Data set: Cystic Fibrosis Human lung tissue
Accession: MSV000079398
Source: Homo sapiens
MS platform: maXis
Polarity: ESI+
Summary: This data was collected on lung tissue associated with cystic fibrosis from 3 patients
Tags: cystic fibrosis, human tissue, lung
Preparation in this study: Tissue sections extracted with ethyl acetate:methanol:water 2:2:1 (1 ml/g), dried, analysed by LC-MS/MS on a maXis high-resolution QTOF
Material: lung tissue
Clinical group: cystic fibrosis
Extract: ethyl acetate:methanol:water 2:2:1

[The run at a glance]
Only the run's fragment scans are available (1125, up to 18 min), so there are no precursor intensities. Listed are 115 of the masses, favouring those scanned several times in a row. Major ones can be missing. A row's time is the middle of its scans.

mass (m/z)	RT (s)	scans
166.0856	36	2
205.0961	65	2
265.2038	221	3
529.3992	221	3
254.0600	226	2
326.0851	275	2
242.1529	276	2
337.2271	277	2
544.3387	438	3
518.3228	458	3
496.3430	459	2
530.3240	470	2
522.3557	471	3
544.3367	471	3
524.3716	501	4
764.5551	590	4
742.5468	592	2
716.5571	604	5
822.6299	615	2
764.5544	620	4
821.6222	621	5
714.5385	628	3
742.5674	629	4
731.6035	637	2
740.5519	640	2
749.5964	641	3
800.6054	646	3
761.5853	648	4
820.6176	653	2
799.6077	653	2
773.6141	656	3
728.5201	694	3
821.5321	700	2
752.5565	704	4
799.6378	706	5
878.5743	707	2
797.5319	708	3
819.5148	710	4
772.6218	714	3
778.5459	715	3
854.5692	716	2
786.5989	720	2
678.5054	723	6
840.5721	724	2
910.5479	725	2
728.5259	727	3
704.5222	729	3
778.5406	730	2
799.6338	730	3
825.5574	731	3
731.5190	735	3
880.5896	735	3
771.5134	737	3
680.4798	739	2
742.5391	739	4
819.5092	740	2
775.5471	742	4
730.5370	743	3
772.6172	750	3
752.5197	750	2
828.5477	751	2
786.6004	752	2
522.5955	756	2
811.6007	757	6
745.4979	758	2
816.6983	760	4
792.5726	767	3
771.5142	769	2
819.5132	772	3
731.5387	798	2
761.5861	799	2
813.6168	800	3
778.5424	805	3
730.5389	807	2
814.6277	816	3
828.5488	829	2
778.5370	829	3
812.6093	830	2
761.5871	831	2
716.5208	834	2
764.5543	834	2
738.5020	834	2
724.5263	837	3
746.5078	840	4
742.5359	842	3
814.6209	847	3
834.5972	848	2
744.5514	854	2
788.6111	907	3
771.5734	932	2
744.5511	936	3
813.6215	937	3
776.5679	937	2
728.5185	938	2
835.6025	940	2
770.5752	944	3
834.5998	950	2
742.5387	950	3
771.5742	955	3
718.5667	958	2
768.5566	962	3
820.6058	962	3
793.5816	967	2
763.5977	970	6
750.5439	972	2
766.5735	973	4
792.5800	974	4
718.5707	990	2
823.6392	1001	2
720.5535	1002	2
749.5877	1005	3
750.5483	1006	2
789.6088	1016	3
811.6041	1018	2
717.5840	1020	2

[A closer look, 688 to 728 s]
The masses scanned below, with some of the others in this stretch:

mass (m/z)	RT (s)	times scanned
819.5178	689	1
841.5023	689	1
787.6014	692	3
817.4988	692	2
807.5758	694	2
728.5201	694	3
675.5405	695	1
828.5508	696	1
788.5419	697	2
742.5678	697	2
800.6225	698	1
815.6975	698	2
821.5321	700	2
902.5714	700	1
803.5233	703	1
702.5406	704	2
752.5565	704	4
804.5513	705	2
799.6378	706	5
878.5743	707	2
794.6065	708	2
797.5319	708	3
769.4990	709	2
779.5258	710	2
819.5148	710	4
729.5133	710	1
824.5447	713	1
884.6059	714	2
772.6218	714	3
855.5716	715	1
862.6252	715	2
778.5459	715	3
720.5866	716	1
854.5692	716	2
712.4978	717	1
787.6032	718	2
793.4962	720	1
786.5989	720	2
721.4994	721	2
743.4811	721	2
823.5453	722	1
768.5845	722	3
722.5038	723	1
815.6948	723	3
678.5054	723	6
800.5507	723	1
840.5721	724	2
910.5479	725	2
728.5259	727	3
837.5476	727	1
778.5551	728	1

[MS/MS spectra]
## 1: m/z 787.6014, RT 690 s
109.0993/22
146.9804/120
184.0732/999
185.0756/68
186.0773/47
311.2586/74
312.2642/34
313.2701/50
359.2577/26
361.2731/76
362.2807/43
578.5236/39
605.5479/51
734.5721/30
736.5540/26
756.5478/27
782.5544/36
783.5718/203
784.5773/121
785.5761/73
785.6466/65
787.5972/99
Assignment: Best ion formula, uncertain: C44H85NO8P+. What was isolated is the M+1 isotope of that ion.

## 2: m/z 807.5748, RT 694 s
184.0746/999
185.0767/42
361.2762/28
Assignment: Tentatively the lipid PC 38:6 (C46H80NO8P, [M+H]+). What was isolated is the M+1 isotope of that ion.

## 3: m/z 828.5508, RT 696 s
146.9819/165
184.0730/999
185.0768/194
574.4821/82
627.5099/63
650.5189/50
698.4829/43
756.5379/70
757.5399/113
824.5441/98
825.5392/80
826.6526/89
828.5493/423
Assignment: Probably PC 40:9, C48H78NO8P, as [M+H]+.
Annotated peaks:
  574.4821 C36H64NO4+
  828.5493 precursor

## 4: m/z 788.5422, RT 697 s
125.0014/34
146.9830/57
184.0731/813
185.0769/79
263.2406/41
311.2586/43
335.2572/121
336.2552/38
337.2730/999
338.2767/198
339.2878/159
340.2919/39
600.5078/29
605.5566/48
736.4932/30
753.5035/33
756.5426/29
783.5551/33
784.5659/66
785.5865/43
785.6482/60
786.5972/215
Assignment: Composition C42H79NO10P+; not identified further.
Annotated peaks:
  311.2586 C19H35O3+
  335.2572 C21H35O3+
  337.2730 C21H37O3+
  339.2878 C21H39O3+

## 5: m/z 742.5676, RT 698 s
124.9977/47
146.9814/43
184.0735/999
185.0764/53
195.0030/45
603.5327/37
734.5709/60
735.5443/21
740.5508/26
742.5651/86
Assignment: Probably PC O-34:3, C42H80NO7P, as [M+H]+. A better scan would help confirm this.

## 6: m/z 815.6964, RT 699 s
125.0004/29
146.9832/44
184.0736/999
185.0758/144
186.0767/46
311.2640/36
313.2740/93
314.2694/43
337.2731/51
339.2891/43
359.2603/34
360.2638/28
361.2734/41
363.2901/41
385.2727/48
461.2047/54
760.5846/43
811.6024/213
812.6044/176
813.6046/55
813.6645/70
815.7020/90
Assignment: Ion C47H96N2O6P+, likely [M+H]+ of C47H95N2O6P; structure open.
Annotated peaks:
  313.2740 C19H37O3+
  314.2694 C18H36NO3+
  337.2731 C21H37O3+
  339.2891 C21H39O3+
  361.2734 C23H37O3+
  815.7020 precursor

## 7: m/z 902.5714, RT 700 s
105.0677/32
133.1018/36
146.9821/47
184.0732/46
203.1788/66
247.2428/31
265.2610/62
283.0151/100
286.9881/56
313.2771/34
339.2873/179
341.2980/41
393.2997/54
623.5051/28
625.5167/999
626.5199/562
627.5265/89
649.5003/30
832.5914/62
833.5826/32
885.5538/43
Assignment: Ion C47H85NO13P+, likely [M+NH4]+ of C47H81O13P; structure open.
Annotated peaks:
  203.1788 C15H23+
  283.0151 C15H8O4P+
  339.2873 C21H39O3+
  393.2997 C24H41O4+
  885.5538 C47H82O13P+

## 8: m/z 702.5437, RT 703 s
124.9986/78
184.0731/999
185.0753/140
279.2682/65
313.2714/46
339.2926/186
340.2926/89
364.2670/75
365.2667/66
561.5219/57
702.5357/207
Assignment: Composition C39H77NO7P+; not identified further.
Annotated peaks:
  279.2682 C19H35O+
  313.2714 C19H37O3+
  365.2667 C22H37O4+
  561.5219 C37H69O3+
  702.5357 precursor

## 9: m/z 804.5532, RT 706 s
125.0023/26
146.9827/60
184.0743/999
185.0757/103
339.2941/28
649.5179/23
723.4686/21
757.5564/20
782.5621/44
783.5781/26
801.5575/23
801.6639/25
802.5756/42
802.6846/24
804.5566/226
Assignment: Ion C46H79NO8P+, likely [M+H]+ of C46H78NO8P; structure open.

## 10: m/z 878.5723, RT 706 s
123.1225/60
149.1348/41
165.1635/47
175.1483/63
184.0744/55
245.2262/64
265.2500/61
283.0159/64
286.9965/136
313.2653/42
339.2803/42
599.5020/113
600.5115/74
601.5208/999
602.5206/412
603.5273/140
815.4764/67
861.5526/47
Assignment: [M+NH4]+ of PI 36:3, C45H81O13P (rule-based lipid annotation).
Annotated peaks:
  165.1635 C12H21+
  175.1483 C13H19+
  245.2262 C18H29+
  283.0159 C15H8O4P+
  599.5020 C39H67O4+
  601.5208 C39H69O4+
  861.5526 C45H82O13P+

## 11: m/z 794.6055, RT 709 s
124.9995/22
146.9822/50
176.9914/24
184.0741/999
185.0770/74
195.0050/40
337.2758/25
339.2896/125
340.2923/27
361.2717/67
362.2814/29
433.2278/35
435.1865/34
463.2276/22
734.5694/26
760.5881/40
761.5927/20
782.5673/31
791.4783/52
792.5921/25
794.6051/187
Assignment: Ion C46H85NO7P+, likely [M+H]+ of C46H84NO7P; structure open.
Annotated peaks:
  195.0050 C5H8O6P+
  339.2896 C21H39O3+
  361.2717 C23H37O3+
  794.6051 precursor

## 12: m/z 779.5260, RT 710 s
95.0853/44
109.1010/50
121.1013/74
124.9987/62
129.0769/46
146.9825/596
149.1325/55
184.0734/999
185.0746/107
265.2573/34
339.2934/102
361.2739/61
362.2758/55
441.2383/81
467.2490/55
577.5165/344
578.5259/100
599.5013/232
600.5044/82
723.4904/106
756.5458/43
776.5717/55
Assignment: No formula scored well. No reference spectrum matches.

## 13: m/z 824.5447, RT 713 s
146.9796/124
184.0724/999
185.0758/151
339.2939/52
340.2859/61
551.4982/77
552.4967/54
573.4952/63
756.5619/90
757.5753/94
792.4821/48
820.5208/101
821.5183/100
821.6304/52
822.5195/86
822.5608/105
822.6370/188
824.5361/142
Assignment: Best ion formula, uncertain: C45H79NO10P+.
Annotated peaks:
  340.2859 C20H38NO3+
  552.4967 C34H66NO4+
  824.5361 precursor

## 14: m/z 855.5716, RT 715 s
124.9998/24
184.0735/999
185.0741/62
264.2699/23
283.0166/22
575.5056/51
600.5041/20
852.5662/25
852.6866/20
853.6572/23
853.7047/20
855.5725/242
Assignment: Tentatively the lipid PC 42:10 (C50H80NO8P, [M+H]+). What was isolated is the M+1 isotope of that ion.

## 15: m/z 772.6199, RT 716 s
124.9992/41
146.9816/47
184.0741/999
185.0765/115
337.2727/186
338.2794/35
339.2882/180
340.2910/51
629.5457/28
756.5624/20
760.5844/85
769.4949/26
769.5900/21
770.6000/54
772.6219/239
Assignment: Probably PC O-36:2, C44H86NO7P, as [M+H]+.
Annotated peaks:
  337.2727 C21H37O3+
  339.2882 C21H39O3+
  772.6219 precursor

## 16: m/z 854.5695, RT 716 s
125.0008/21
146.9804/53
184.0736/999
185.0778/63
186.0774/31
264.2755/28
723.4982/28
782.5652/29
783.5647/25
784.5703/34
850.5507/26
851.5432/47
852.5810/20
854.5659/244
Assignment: Probably PC 42:10, C50H80NO8P, as [M+H]+.

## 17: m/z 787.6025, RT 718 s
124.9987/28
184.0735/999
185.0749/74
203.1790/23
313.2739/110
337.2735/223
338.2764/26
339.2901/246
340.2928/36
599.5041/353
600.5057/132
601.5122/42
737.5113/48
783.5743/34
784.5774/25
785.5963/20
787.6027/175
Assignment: Best ion formula, uncertain: C44H85NO8P+. What was isolated is the M+1 isotope of that ion.

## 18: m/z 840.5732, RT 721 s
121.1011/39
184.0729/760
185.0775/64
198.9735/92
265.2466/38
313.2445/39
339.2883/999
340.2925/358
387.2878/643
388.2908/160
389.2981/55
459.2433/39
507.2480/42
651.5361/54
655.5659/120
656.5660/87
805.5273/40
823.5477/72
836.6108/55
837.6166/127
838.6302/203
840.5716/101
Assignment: Composition C46H83NO10P+; not identified further.
Annotated peaks:
  339.2883 C21H39O3+
  387.2878 C25H39O3+
  655.5659 C43H75O4+
  823.5477 C46H80O10P+
  840.5716 precursor

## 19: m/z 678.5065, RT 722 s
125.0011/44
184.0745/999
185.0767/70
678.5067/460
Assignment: PC 28:0, C36H72NO8P, [M+H]+; phosphatidylcholine by its class-specific fragments.

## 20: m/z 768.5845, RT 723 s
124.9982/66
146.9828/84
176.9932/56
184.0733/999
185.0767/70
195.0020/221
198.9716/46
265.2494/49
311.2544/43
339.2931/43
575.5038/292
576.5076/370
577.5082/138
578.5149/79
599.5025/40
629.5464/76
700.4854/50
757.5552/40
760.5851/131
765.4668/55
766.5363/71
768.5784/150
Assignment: Composition C44H83NO7P+; not identified further. A better scan would help confirm this.
Annotated peaks:
  575.5038 C37H67O4+
  576.5076 C33H71NO4P+

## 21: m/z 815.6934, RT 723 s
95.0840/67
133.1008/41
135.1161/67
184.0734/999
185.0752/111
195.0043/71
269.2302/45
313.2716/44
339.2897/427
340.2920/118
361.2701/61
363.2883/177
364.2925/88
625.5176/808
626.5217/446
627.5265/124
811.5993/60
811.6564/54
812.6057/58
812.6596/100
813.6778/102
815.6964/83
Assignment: Best ion formula, uncertain: C47H96N2O6P+.

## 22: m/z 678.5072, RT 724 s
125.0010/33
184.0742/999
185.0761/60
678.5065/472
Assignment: Level 3: PC 28:0 | C36H72NO8P | [M+H]+.

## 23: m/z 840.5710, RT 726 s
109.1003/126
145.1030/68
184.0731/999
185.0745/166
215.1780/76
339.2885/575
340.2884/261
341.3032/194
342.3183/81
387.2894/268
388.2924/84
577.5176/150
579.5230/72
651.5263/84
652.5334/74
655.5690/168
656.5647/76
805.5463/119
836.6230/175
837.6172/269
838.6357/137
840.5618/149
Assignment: Composition C46H83NO10P+; not identified further. Likely class: Glycerophospholipids.
Annotated peaks:
  109.1003 C8H13+
  215.1780 C16H23+
  339.2885 C21H39O3+
  341.3032 C21H41O3+
  342.3183 C24H40N+
  387.2894 C25H39O3+
  577.5176 C37H69O4+
  655.5690 C43H75O4+
  656.5647 C42H74NO4+

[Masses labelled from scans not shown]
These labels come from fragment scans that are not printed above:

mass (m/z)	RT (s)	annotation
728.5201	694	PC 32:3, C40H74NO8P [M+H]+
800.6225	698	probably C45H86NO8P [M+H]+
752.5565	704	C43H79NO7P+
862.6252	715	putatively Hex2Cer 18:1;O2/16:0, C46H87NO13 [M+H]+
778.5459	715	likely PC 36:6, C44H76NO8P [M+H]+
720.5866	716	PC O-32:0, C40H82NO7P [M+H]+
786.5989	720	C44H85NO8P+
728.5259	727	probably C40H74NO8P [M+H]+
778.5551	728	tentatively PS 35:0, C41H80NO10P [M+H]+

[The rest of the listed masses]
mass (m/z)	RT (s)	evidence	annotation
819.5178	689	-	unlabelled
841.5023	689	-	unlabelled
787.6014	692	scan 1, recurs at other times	perhaps an isotope peak of C44H85NO8P+ (perhaps background, or a peak's tail)
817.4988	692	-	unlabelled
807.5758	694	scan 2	perhaps an isotope peak of C46H81NO8P+
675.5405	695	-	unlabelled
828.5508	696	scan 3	likely PC 40:9, C48H78NO8P [M+H]+
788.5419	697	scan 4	C42H79NO10P+
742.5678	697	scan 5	likely PC O-34:3, C42H80NO7P [M+H]+
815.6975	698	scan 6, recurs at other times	probably C47H95N2O6P [M+H]+ (perhaps background, or a peak's tail)
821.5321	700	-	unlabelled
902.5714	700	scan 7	probably C47H81O13P [M+NH4]+
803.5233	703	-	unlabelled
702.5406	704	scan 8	C39H77NO7P+
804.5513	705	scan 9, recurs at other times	probably C46H78NO8P [M+H]+ (perhaps background, or a peak's tail)
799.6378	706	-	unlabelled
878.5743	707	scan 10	PI 36:3, C45H81O13P [M+NH4]+
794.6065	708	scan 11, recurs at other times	probably C46H84NO7P [M+H]+ (perhaps background, or a peak's tail)
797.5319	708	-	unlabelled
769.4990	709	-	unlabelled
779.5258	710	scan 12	unlabelled
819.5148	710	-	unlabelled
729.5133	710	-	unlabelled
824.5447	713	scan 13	tentatively C45H79NO10P+
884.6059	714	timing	probably [M+Na]+ of the molecule that gives 862.6252 (putatively Hex2Cer 18:1;O2/16:0)
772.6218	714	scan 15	likely PC O-36:2, C44H86NO7P [M+H]+
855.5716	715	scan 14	perhaps an isotope peak of C50H81NO8P+
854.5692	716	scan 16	likely PC 42:10, C50H80NO8P [M+H]+
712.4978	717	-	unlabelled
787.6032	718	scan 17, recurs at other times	perhaps an isotope peak of C44H85NO8P+ (perhaps background, or a peak's tail)
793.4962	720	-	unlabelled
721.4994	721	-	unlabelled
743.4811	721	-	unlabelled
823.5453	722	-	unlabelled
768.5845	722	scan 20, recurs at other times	probably C44H83NO7P+ (perhaps background, or a peak's tail)
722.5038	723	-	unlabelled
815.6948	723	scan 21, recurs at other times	tentatively C47H96N2O6P+ (perhaps background, or a peak's tail)
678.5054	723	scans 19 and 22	PC 28:0, C36H72NO8P [M+H]+
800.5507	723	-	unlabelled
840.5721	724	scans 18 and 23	C46H83NO10P+
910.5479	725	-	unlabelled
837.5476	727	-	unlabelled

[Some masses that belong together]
- At 715 s, 2 masses probably come from one molecule, putatively Hex2Cer 18:1;O2/16:0 (C46H87NO13): 862.6252 [M+H]+ and 884.6059 [M+Na]+.